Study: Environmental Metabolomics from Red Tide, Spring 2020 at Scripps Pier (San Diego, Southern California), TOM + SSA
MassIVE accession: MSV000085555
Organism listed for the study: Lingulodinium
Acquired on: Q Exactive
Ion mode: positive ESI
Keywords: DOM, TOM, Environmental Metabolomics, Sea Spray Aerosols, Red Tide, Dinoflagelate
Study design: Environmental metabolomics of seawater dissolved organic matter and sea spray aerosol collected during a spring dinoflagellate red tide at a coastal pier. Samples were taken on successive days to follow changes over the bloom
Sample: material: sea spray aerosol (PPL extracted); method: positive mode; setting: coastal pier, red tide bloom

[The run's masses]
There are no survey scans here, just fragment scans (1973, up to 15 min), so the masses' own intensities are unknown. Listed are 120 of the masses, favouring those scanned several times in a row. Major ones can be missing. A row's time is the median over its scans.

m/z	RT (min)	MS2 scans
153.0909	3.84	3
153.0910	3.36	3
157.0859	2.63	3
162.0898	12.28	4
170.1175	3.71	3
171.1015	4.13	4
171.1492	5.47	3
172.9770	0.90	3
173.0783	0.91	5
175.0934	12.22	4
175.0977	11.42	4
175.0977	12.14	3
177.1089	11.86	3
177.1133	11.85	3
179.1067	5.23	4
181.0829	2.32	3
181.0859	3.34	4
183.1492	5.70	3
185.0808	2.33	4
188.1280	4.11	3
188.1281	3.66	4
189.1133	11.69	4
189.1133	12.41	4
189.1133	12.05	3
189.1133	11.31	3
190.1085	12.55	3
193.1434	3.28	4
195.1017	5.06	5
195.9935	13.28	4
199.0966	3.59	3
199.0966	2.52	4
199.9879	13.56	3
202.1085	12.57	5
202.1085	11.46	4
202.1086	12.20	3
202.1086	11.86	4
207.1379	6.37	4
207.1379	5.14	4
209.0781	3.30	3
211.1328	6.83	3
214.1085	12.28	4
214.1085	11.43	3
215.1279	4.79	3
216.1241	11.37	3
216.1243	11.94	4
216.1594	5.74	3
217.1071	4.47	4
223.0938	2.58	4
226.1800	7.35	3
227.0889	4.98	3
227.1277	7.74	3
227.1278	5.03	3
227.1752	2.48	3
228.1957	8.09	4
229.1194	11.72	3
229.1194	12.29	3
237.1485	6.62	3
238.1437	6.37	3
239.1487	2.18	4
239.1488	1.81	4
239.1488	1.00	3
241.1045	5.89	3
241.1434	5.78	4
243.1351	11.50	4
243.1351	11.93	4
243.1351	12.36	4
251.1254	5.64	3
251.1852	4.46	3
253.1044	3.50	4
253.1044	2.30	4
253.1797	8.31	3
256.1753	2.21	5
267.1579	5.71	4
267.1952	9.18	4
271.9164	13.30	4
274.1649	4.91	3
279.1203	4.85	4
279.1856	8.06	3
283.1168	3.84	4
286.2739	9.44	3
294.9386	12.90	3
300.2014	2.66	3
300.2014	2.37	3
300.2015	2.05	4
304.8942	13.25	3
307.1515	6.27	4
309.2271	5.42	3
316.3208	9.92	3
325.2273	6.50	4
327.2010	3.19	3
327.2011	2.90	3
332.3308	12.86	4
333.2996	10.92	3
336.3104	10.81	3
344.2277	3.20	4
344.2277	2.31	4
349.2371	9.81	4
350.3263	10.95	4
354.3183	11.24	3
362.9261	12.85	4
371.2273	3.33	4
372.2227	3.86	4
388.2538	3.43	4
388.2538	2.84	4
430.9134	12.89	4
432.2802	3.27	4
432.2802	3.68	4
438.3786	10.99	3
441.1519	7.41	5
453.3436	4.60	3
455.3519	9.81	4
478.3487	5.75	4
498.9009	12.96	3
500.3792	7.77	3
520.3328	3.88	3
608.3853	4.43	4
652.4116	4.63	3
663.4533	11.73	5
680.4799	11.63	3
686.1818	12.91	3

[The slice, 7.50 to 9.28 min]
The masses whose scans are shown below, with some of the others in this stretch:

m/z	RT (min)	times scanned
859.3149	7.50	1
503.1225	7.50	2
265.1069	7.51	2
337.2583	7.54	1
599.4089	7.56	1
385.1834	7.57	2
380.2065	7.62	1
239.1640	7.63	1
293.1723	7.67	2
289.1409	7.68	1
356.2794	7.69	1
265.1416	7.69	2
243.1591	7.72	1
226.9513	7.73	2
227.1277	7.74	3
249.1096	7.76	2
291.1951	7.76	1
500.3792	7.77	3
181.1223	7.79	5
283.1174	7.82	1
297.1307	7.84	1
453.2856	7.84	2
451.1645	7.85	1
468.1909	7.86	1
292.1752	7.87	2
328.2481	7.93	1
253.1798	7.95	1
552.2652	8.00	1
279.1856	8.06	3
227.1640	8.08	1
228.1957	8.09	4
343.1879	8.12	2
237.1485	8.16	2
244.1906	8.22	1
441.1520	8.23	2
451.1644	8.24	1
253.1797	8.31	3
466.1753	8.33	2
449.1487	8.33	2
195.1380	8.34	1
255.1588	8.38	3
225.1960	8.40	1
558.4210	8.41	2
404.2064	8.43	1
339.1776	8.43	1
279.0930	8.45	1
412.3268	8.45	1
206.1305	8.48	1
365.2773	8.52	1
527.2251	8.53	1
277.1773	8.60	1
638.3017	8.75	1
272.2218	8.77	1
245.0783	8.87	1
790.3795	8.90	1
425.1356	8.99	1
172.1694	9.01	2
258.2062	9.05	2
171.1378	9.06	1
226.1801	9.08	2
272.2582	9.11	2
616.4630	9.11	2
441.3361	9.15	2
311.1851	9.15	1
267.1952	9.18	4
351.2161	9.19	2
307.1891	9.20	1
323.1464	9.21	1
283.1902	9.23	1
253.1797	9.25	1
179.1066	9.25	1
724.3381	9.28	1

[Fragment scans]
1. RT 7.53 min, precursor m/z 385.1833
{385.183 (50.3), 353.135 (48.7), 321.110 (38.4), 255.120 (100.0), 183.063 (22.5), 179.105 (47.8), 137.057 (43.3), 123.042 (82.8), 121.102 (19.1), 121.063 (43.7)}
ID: Likely formula C17H30O8 ([M+Na]+, ion C17H30NaO8+). Another ion of the same compound would help confirm this. Confidence 0.74.
Fragment ions: 121.063 C6H10NaO+; 121.102 C9H13+; 123.042 C5H8NaO2+; 137.057 C6H10NaO2+; 179.105 C9H16NaO2+; 183.063 C7H12NaO4+; 255.120 C11H20NaO5+; 385.183 C17H30NaO8+ precursor

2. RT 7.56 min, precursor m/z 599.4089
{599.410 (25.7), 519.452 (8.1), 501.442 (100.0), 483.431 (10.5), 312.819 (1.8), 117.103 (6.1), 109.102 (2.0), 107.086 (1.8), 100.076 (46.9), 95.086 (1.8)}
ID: Likely formula C32H58N2O6S ([M+H]+, ion C32H59N2O6S+). Confidence 0.82. Class: Steroids and steroid derivatives.
Structure candidates for C32H58N2O6S [M+H]+, most likely first: CC(=O)NCCCNC1CCC2(C)C(C1)CC(O)C1C2CCC2(C)C(C(C)CCC(OS(=O)(=O)O)C(C)C)CCC12 (in silico): 14%; none of these: 86%
Fragment ions: 100.076 C5H10NO+; 117.103 C5H13N2O+; 501.442 C32H57N2O2+; 519.452 C32H59N2O3+; 599.410 C32H59N2O6S+ precursor

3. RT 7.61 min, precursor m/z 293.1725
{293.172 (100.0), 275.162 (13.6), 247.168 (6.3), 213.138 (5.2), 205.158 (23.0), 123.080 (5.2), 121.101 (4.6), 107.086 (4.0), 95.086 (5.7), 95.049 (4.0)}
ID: Ion formula probably C15H26NaO4+. Confidence 0.75.
Fragment ions: 95.049 C6H7O+; 95.086 C7H11+; 107.086 C8H11+; 121.101 C9H13+; 123.080 C8H11O+; 205.158 C12H22NaO+; 247.168 C14H24NaO2+; 275.162 C15H24NaO3+; 293.172 C15H26NaO4+ precursor

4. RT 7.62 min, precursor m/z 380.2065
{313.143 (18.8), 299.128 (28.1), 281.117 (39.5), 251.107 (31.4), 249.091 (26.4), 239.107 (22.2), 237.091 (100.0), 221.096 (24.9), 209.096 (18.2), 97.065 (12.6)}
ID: Likely formula C20H26O6 ([M+NH4]+, ion C20H30NO6+).

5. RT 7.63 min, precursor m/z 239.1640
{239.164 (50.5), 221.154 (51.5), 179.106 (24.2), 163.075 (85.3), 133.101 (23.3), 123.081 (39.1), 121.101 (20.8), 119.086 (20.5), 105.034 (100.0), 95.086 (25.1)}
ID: Likely formula C14H22O3 ([M+H]+, ion C14H23O3+). Confidence 0.88.
Fragment ions: 95.086 C7H11+; 105.034 C7H5O+; 119.086 C9H11+; 121.101 C9H13+; 123.081 C8H11O+; 133.101 C10H13+; 179.106 C11H15O2+; 221.154 C14H21O2+; 239.164 C14H23O3+ precursor

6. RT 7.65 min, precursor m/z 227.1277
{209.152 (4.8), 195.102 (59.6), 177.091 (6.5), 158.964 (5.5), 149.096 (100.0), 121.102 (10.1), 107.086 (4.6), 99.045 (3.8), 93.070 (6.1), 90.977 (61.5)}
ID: Likely formula C12H18O4 ([M+H]+, ion C12H19O4+). Confidence 0.96.
Fragment ions: 93.070 C7H9+; 107.086 C8H11+; 121.102 C9H13+; 149.096 C10H13O+; 177.091 C11H13O2+; 195.102 C11H15O3+

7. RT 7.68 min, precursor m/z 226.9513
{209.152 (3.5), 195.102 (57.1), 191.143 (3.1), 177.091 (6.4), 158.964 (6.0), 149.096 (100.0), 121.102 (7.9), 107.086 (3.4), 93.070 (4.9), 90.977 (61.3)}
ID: No confident formula. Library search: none.

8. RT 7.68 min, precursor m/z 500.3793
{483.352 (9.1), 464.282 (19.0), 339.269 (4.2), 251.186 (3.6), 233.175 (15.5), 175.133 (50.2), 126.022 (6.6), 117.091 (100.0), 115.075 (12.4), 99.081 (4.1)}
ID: Likely PPG (8), CC(O)COC(C)COC(C)COC(C)COC(C)COC(C)COC(C)COC(C)CO or a close isomer (C24H50O9, [M+NH4]+). Confidence 0.82. Class: Organooxygen compounds.
Structure candidates for C24H50O9 [M+NH4]+, most likely first: PPG (8), CC(O)COC(C)COC(C)COC(C)COC(C)COC(C)COC(C)COC(C)CO: 21%; none of these: 79%
Fragment ions: 99.081 C6H11O+; 115.075 C6H11O2+; 117.091 C6H13O2+; 175.133 C9H19O3+; 233.175 C12H25O4+

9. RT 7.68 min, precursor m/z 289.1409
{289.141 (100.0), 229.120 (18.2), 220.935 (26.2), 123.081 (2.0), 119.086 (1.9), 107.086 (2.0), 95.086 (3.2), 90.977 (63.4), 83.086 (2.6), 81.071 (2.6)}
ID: The ion is C15H22NaO4+. Another ion of the same compound would help confirm this.

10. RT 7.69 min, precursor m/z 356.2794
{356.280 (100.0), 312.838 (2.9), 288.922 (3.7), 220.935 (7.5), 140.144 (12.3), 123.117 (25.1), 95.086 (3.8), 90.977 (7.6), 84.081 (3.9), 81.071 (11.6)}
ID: Likely formula C20H37NO4 ([M+H]+, ion C20H38NO4+). Confidence 0.78.
Fragment ions: 81.071 C6H9+; 84.081 C5H10N+; 95.086 C7H11+; 123.117 C9H15+; 140.144 C9H18N+; 356.280 C20H38NO4+ precursor

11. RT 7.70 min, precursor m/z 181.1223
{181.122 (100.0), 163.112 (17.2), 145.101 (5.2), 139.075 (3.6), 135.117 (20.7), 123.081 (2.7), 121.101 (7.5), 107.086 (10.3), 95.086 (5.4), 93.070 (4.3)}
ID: Neutral formula C11H16O2 ([M+H]+); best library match Dihydroactinidiolide, SMILES C1(C)(C)CCCC2(C)OC(=O)C=C12. Belongs to Benzofurans.
Fragment ions: 93.070 C7H9+; 95.086 C7H11+; 107.086 C8H11+; 121.101 C9H13+; 123.081 C8H11O+; 135.117 C10H15+; 139.075 C8H11O2+; 145.101 C11H13+; 163.112 C11H15O+; 181.122 C11H17O2+ precursor

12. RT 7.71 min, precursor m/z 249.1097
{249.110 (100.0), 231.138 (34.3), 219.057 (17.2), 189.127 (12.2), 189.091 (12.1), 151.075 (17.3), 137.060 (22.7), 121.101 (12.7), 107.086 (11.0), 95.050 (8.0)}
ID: Elutes with scan 6, and together they fit one molecule, C12H18O4, as [M+H]+ there and [M+Na]+ here. So this ion is probably C12H18NaO4+.
Fragment ions: 95.050 C6H7O+; 107.086 C8H11+; 121.101 C9H13+; 137.060 C8H9O2+; 151.075 C9H11O2+; 189.091 C12H13O2+; 249.110 C12H18NaO4+ precursor

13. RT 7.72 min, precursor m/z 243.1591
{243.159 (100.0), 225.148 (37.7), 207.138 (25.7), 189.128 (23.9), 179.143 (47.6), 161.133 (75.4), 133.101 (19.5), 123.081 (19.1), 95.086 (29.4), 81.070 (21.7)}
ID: Tentatively the lipid FA 13:2;O2 (C13H22O4, [M+H]+). Confidence 0.51.
Fragment ions: 81.070 C6H9+; 95.086 C7H11+; 123.081 C8H11O+; 133.101 C10H13+; 161.133 C12H17+; 179.143 C12H19O+; 189.128 C13H17O+; 207.138 C13H19O2+; 225.148 C13H21O3+; 243.159 C13H23O4+ precursor

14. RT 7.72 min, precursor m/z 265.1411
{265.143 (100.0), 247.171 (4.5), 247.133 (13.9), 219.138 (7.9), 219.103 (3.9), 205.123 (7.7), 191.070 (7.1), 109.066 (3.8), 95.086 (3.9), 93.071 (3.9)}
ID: Elutes with scan 13, and together they fit one molecule, C13H22O4, as [M+H]+ there and [M+Na]+ here. So this ion is probably C13H22NaO4+.
Fragment ions: 93.071 C7H9+; 95.086 C7H11+; 109.066 C7H9O+; 205.123 C13H17O2+; 265.143 C13H22NaO4+ precursor

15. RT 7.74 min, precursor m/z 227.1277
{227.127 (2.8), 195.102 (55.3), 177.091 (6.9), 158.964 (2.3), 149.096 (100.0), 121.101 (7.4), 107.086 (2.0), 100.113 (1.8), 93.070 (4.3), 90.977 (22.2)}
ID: Likely formula C12H18O4 ([M+H]+, ion C12H19O4+). Confidence 0.98.
Fragment ions: 93.070 C7H9+; 121.101 C9H13+; 149.096 C10H13O+; 177.091 C11H13O2+; 195.102 C11H15O3+; 227.127 C12H19O4+ precursor

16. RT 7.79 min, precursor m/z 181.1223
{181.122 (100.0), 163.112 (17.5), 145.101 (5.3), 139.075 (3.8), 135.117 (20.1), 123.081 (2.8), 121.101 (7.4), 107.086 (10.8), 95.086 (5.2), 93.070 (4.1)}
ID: [M+H]+, C11H16O2, CC1(C)CCCC2(C)OC(=O)C=C12, Dihydroactinidiolide [level 2]. Compound class: Organoheterocyclic compounds > Benzofurans.
Fragment ions: 93.070 C7H9+; 95.086 C7H11+; 107.086 C8H11+; 121.101 C9H13+; 123.081 C8H11O+; 135.117 C10H15+; 139.075 C8H11O2+; 145.101 C11H13+; 163.112 C11H15O+; 181.122 C11H17O2+ precursor

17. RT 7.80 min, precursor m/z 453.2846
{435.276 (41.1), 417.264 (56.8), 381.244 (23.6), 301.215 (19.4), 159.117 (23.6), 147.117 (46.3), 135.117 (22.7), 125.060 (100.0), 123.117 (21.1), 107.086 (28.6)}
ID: The ion is C25H41O7+. Confidence 0.96.
Fragment ions: 107.086 C8H11+; 123.117 C9H15+; 125.060 C7H9O2+; 135.117 C10H15+; 147.117 C11H15+; 159.117 C12H15+; 381.244 C25H33O3+; 417.264 C25H37O5+; 435.276 C25H39O6+

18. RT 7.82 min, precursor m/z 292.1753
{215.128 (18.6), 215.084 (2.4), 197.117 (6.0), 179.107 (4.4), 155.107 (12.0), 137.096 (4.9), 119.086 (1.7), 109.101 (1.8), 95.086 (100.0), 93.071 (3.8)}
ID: The ion is C13H26NO6+. Confidence 1.00. Class: Carboxylic acids and derivatives.
Fragment ions: 95.086 C7H11+; 137.096 C9H13O+; 155.107 C9H15O2+; 179.107 C11H15O2+; 197.117 C11H17O3+; 215.128 C11H19O4+

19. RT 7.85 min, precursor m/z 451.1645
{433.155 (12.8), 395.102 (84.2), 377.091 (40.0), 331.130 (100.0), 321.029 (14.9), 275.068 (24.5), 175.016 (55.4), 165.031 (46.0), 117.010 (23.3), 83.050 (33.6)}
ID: Ion formula probably C19H33O8P2+. Confidence 0.61.
Fragment ions: 83.050 C5H7O+; 165.031 C5H10O4P+; 175.016 C6H8O4P+; 321.029 C11H15O7P2+; 377.091 C15H23O7P2+; 395.102 C15H25O8P2+; 433.155 C19H31O7P2+

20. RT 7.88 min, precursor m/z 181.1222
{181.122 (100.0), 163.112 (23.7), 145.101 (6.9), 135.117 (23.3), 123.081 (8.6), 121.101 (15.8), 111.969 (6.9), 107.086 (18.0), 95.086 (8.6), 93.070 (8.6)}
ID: Likely Dihydroactinidiolide, CC1(C)CCCC2(C)OC(=O)C=C12 (C11H16O2, [M+H]+). Confidence 0.81. Class: Benzofurans.
Structure candidates for C11H16O2 [M+H]+, most likely first: Dihydroactinidiolide, CC1(C)CCCC2(C)OC(=O)C=C12: 81%; none of these: 19%
Fragment ions: 93.070 C7H9+; 95.086 C7H11+; 107.086 C8H11+; 121.101 C9H13+; 123.081 C8H11O+; 135.117 C10H15+; 145.101 C11H13+; 163.112 C11H15O+; 181.122 C11H17O2+ precursor

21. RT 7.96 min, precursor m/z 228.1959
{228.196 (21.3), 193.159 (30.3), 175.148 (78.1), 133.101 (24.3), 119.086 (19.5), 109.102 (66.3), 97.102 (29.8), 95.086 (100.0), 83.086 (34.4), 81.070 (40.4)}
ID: The ion is C13H26NO2+. Confidence 1.00. Class: Fatty Acyls.
Fragment ions: 81.070 C6H9+; 83.086 C6H11+; 95.086 C7H11+; 97.102 C7H13+; 109.102 C8H13+; 119.086 C9H11+; 133.101 C10H13+; 175.148 C13H19+; 193.159 C13H21O+; 228.196 C13H26NO2+ precursor

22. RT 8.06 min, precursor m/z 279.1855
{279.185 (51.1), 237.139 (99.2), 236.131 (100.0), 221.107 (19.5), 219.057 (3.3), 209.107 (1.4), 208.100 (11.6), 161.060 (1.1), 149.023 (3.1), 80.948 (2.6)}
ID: Likely formula C19H22N2 ([M+H]+, ion C19H23N2+). Confidence 0.91.
Structure candidates for C19H22N2 [M+H]+, most likely first: CCN(c1ccc(-c2cc3ccccc3[nH]2)cc1)C(C)C (in silico): 10%; none of these: 90%
Fragment ions: 208.100 C14H12N2+•; 221.107 C15H13N2+; 236.131 C16H16N2+•; 237.139 C16H17N2+; 279.185 C19H23N2+ precursor

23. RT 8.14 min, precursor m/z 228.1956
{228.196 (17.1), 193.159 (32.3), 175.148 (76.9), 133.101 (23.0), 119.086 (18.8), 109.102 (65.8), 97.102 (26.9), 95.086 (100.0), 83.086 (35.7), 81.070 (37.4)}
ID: The ion is C13H26NO2+. Confidence 1.00. Class: Fatty Acyls.
Fragment ions: 81.070 C6H9+; 83.086 C6H11+; 95.086 C7H11+; 97.102 C7H13+; 109.102 C8H13+; 119.086 C9H11+; 133.101 C10H13+; 175.148 C13H19+; 193.159 C13H21O+; 228.196 C13H26NO2+ precursor

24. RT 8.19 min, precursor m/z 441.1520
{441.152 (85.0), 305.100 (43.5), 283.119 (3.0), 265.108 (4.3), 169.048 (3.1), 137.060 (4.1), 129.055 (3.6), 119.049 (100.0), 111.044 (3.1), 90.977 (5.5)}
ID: Likely formula C22H26O8 ([M+Na]+, ion C22H26NaO8+). Confidence 0.97. Class: Benzene and substituted derivatives.
Fragment ions: 119.049 C8H7O+; 137.060 C8H9O2+; 265.108 C14H17O5+; 441.152 C22H26NaO8+ precursor

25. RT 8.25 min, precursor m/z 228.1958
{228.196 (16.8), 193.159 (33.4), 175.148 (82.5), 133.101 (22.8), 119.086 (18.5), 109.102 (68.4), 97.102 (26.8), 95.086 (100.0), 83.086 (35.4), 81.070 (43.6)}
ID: The ion is C13H26NO2+. Confidence 1.00. Class: Fatty Acyls.
Fragment ions: 81.070 C6H9+; 83.086 C6H11+; 95.086 C7H11+; 97.102 C7H13+; 109.102 C8H13+; 119.086 C9H11+; 133.101 C10H13+; 175.148 C13H19+; 193.159 C13H21O+; 228.196 C13H26NO2+ precursor

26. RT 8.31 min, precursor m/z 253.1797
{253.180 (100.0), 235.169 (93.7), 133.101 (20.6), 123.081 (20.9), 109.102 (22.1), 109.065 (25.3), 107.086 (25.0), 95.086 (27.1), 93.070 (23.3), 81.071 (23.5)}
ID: Likely formula C15H24O3 ([M+H]+, ion C15H25O3+). Confidence 0.94.
Fragment ions: 81.071 C6H9+; 93.070 C7H9+; 95.086 C7H11+; 107.086 C8H11+; 109.065 C7H9O+; 109.102 C8H13+; 123.081 C8H11O+; 133.101 C10H13+; 235.169 C15H23O2+; 253.180 C15H25O3+ precursor

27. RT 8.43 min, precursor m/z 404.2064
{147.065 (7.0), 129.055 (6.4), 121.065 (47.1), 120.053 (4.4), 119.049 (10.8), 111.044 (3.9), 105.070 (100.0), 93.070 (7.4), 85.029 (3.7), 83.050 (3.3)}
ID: Likely formula C22H26O6 ([M+NH4]+, ion C22H30NO6+). Confidence 0.96.
Structure candidates for C22H26O6 [M+NH4]+, most likely first: Cc1ccc(C2OC3COC(c4ccc(C)cc4)OC3C(C(O)CO)O2)cc1: 47%; Cc1ccc(C2OCC(C(O)C(O)C3COC(c4ccc(C)cc4)O3)O2)cc1: 9%; Cc1ccccc1C1OC2COC(c3ccccc3C)OC2C(C(O)CO)O1: 4%; Cc1ccc(C2OCC(C3OC(c4ccc(C)cc4)OC3C(O)CO)O2)cc1: 3%; none of these: 37%
Fragment ions: 93.070 C7H9+; 105.070 C8H9+; 119.049 C8H7O+; 121.065 C8H9O+; 129.055 C6H9O3+; 147.065 C6H11O4+

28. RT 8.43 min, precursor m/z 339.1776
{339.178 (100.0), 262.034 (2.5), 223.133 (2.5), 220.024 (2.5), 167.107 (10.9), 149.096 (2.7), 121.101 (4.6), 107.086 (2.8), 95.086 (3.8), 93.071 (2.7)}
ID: The ion is C16H28NaO6+. Another ion of the same compound would help confirm this. Confidence 0.95.
Fragment ions: 93.071 C7H9+; 95.086 C7H11+; 107.086 C8H11+; 121.101 C9H13+; 149.096 C10H13O+; 167.107 C10H15O2+; 223.133 C13H19O3+; 339.178 C16H28NaO6+ precursor

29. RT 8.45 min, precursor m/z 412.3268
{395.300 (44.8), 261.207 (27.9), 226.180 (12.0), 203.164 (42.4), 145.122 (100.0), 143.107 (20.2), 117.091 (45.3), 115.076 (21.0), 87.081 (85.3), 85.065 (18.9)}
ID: Likely formula C20H42O7 ([M+NH4]+, ion C20H46NO7+). Confidence 0.97. Class: Organooxygen compounds.
Structure candidates for C20H42O7 [M+NH4]+, most likely first: CCOCC(C)OCC(C)OCC(C)OCC(C)OCC(C)OCC(C)O: 18%; CCOC(C)COC(C)COC(C)COC(C)COC(C)COC(C)CO: 3%; none of these: 79%
Fragment ions: 85.065 C5H9O+; 87.081 C5H11O+; 115.076 C6H11O2+; 117.091 C6H13O2+; 143.107 C8H15O2+; 145.122 C8H17O2+; 203.164 C11H23O3+; 226.180 C13H24NO2+

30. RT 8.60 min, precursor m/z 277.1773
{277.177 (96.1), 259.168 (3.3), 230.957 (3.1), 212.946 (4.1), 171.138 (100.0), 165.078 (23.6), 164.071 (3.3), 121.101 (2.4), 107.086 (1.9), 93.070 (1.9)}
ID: The ion is C15H26NaO3+. Another ion of the same compound would help confirm this. Confidence 0.92.
Fragment ions: 171.138 C10H19O2+; 277.177 C15H26NaO3+ precursor

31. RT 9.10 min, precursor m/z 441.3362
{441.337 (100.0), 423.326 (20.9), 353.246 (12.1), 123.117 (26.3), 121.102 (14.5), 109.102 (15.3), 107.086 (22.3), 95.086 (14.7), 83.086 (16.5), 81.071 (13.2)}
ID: The ion is C29H45O3+. Confidence 1.00.
Fragment ions: 81.071 C6H9+; 83.086 C6H11+; 95.086 C7H11+; 107.086 C8H11+; 109.102 C8H13+; 121.102 C9H13+; 123.117 C9H15+; 423.326 C29H43O2+; 441.337 C29H45O3+ precursor

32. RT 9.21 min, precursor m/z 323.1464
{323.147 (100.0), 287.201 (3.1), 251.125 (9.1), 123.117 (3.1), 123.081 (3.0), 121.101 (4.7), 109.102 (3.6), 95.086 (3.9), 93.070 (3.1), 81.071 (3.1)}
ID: Ion formula probably C15H24NaO6+. Confidence 0.85.
Fragment ions: 81.071 C6H9+; 93.070 C7H9+; 95.086 C7H11+; 109.102 C8H13+; 121.101 C9H13+; 123.081 C8H11O+; 123.117 C9H15+; 251.125 C12H20NaO4+; 323.147 C15H24NaO6+ precursor

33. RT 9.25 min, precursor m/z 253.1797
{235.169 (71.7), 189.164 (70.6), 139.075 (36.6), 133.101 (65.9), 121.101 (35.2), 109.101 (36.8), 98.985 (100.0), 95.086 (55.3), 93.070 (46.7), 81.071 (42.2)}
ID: The ion is C15H25O3+. Confidence 1.00.
Fragment ions: 81.071 C6H9+; 93.070 C7H9+; 95.086 C7H11+; 109.101 C8H13+; 121.101 C9H13+; 133.101 C10H13+; 139.075 C8H11O2+; 189.164 C14H21+; 235.169 C15H23O2+

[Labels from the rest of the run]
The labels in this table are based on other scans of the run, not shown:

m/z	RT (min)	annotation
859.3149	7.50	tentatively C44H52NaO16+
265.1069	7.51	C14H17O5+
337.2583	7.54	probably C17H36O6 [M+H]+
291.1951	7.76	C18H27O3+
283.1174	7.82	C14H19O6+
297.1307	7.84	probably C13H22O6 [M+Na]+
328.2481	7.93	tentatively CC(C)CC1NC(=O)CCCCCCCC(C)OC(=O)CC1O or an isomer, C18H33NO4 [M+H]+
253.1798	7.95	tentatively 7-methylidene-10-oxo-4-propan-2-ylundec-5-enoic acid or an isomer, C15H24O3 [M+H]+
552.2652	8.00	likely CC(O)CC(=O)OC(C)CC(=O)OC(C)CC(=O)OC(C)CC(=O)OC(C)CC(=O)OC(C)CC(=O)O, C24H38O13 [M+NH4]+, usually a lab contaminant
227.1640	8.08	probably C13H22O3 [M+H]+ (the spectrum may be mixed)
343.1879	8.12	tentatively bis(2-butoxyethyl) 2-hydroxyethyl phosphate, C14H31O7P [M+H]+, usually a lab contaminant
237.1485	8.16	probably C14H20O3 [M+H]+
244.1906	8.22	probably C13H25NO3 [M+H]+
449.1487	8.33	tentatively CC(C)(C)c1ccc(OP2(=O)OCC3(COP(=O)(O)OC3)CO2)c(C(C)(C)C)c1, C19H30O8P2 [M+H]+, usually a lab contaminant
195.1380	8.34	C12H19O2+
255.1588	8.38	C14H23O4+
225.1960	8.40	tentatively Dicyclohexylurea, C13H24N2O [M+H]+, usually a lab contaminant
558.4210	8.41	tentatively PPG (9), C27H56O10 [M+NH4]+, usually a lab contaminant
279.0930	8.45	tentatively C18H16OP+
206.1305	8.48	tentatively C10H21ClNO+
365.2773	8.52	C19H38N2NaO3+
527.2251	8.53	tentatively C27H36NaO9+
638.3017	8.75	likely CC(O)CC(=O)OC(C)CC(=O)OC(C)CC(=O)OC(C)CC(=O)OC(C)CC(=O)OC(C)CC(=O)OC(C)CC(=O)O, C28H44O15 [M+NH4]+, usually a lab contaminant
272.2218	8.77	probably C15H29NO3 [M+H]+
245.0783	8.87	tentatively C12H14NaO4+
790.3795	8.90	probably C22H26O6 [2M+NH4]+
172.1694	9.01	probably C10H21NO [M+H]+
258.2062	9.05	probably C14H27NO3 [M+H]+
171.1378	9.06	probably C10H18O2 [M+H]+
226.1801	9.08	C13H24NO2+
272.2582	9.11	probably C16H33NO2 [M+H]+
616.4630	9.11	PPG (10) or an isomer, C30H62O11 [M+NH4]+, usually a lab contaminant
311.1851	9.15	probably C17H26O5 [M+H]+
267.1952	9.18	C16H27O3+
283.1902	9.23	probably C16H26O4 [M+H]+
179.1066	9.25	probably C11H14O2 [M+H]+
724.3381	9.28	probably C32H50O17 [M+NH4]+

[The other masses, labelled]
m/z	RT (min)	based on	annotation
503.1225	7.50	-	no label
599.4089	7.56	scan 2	probably C32H58N2O6S [M+H]+
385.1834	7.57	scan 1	probably C17H30O8 [M+Na]+
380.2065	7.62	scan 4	probably C20H26O6 [M+NH4]+
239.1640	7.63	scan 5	probably C14H22O3 [M+H]+
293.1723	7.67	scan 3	tentatively C15H26NaO4+
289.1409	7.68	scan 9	probably C15H22NaO4+
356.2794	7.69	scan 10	probably C20H37NO4 [M+H]+
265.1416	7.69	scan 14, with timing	probably [M+Na]+ of the molecule that gives 243.1591 (tentatively FA 13:2;O2)
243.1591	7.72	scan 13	tentatively FA 13:2;O2, C13H22O4 [M+H]+
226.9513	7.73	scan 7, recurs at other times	no label (perhaps background, or a peak's tail)
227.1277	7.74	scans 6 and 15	probably C12H18O4 [M+H]+
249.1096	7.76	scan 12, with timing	probably [M+Na]+ of the molecule that gives 227.1277 (C12H18O4)
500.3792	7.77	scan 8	likely PPG (8) or an isomer, C24H50O9 [M+NH4]+, usually a lab contaminant
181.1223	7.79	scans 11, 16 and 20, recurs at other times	putatively Dihydroactinidiolide, C11H16O2 [M+H]+ (perhaps background, or a peak's tail)
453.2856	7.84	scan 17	C25H41O7+
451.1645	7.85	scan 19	tentatively C19H33O8P2+
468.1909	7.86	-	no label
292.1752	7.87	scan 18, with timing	probably [M+NH4]+ of the molecule that gives 297.1307 (C13H22O6)
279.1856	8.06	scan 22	probably C19H22N2 [M+H]+
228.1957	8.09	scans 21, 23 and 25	C13H26NO2+
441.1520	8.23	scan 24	probably C22H26O8 [M+Na]+
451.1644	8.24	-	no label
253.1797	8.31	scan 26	probably C15H24O3 [M+H]+
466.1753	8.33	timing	probably [M+NH4]+ of the molecule that gives 449.1487 (C19H30O8P2), usually a lab contaminant
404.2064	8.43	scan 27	probably C22H26O6 [M+NH4]+
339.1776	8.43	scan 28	probably C16H28NaO6+
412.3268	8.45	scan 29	probably C20H42O7 [M+NH4]+
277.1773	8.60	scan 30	probably C15H26NaO3+
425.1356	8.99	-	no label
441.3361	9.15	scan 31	C29H45O3+
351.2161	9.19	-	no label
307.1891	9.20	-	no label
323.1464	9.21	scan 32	tentatively C15H24NaO6+
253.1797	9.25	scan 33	C15H25O3+

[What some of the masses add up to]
- At 7.72 min, 2 masses probably come from one molecule, tentatively FA 13:2;O2 (C13H22O4): 243.1591 [M+H]+ and 265.1416 [M+Na]+.
- At 7.74 min, 2 masses probably come from one molecule, C12H18O4: 227.1277 [M+H]+ and 249.1096 [M+Na]+.
- At 7.84 min, 2 masses probably come from one molecule, C13H22O6: 297.1307 [M+Na]+ and 292.1752 [M+NH4]+.
- At 8.33 min, 2 masses probably come from one molecule, tentatively CC(C)(C)c1ccc(OP2(=O)OCC3(COP(=O)(O)OC3)CO2)c(C(C)(C)C)c1 (C19H30O8P2), usually a lab contaminant: 449.1487 [M+H]+ and 466.1753 [M+NH4]+.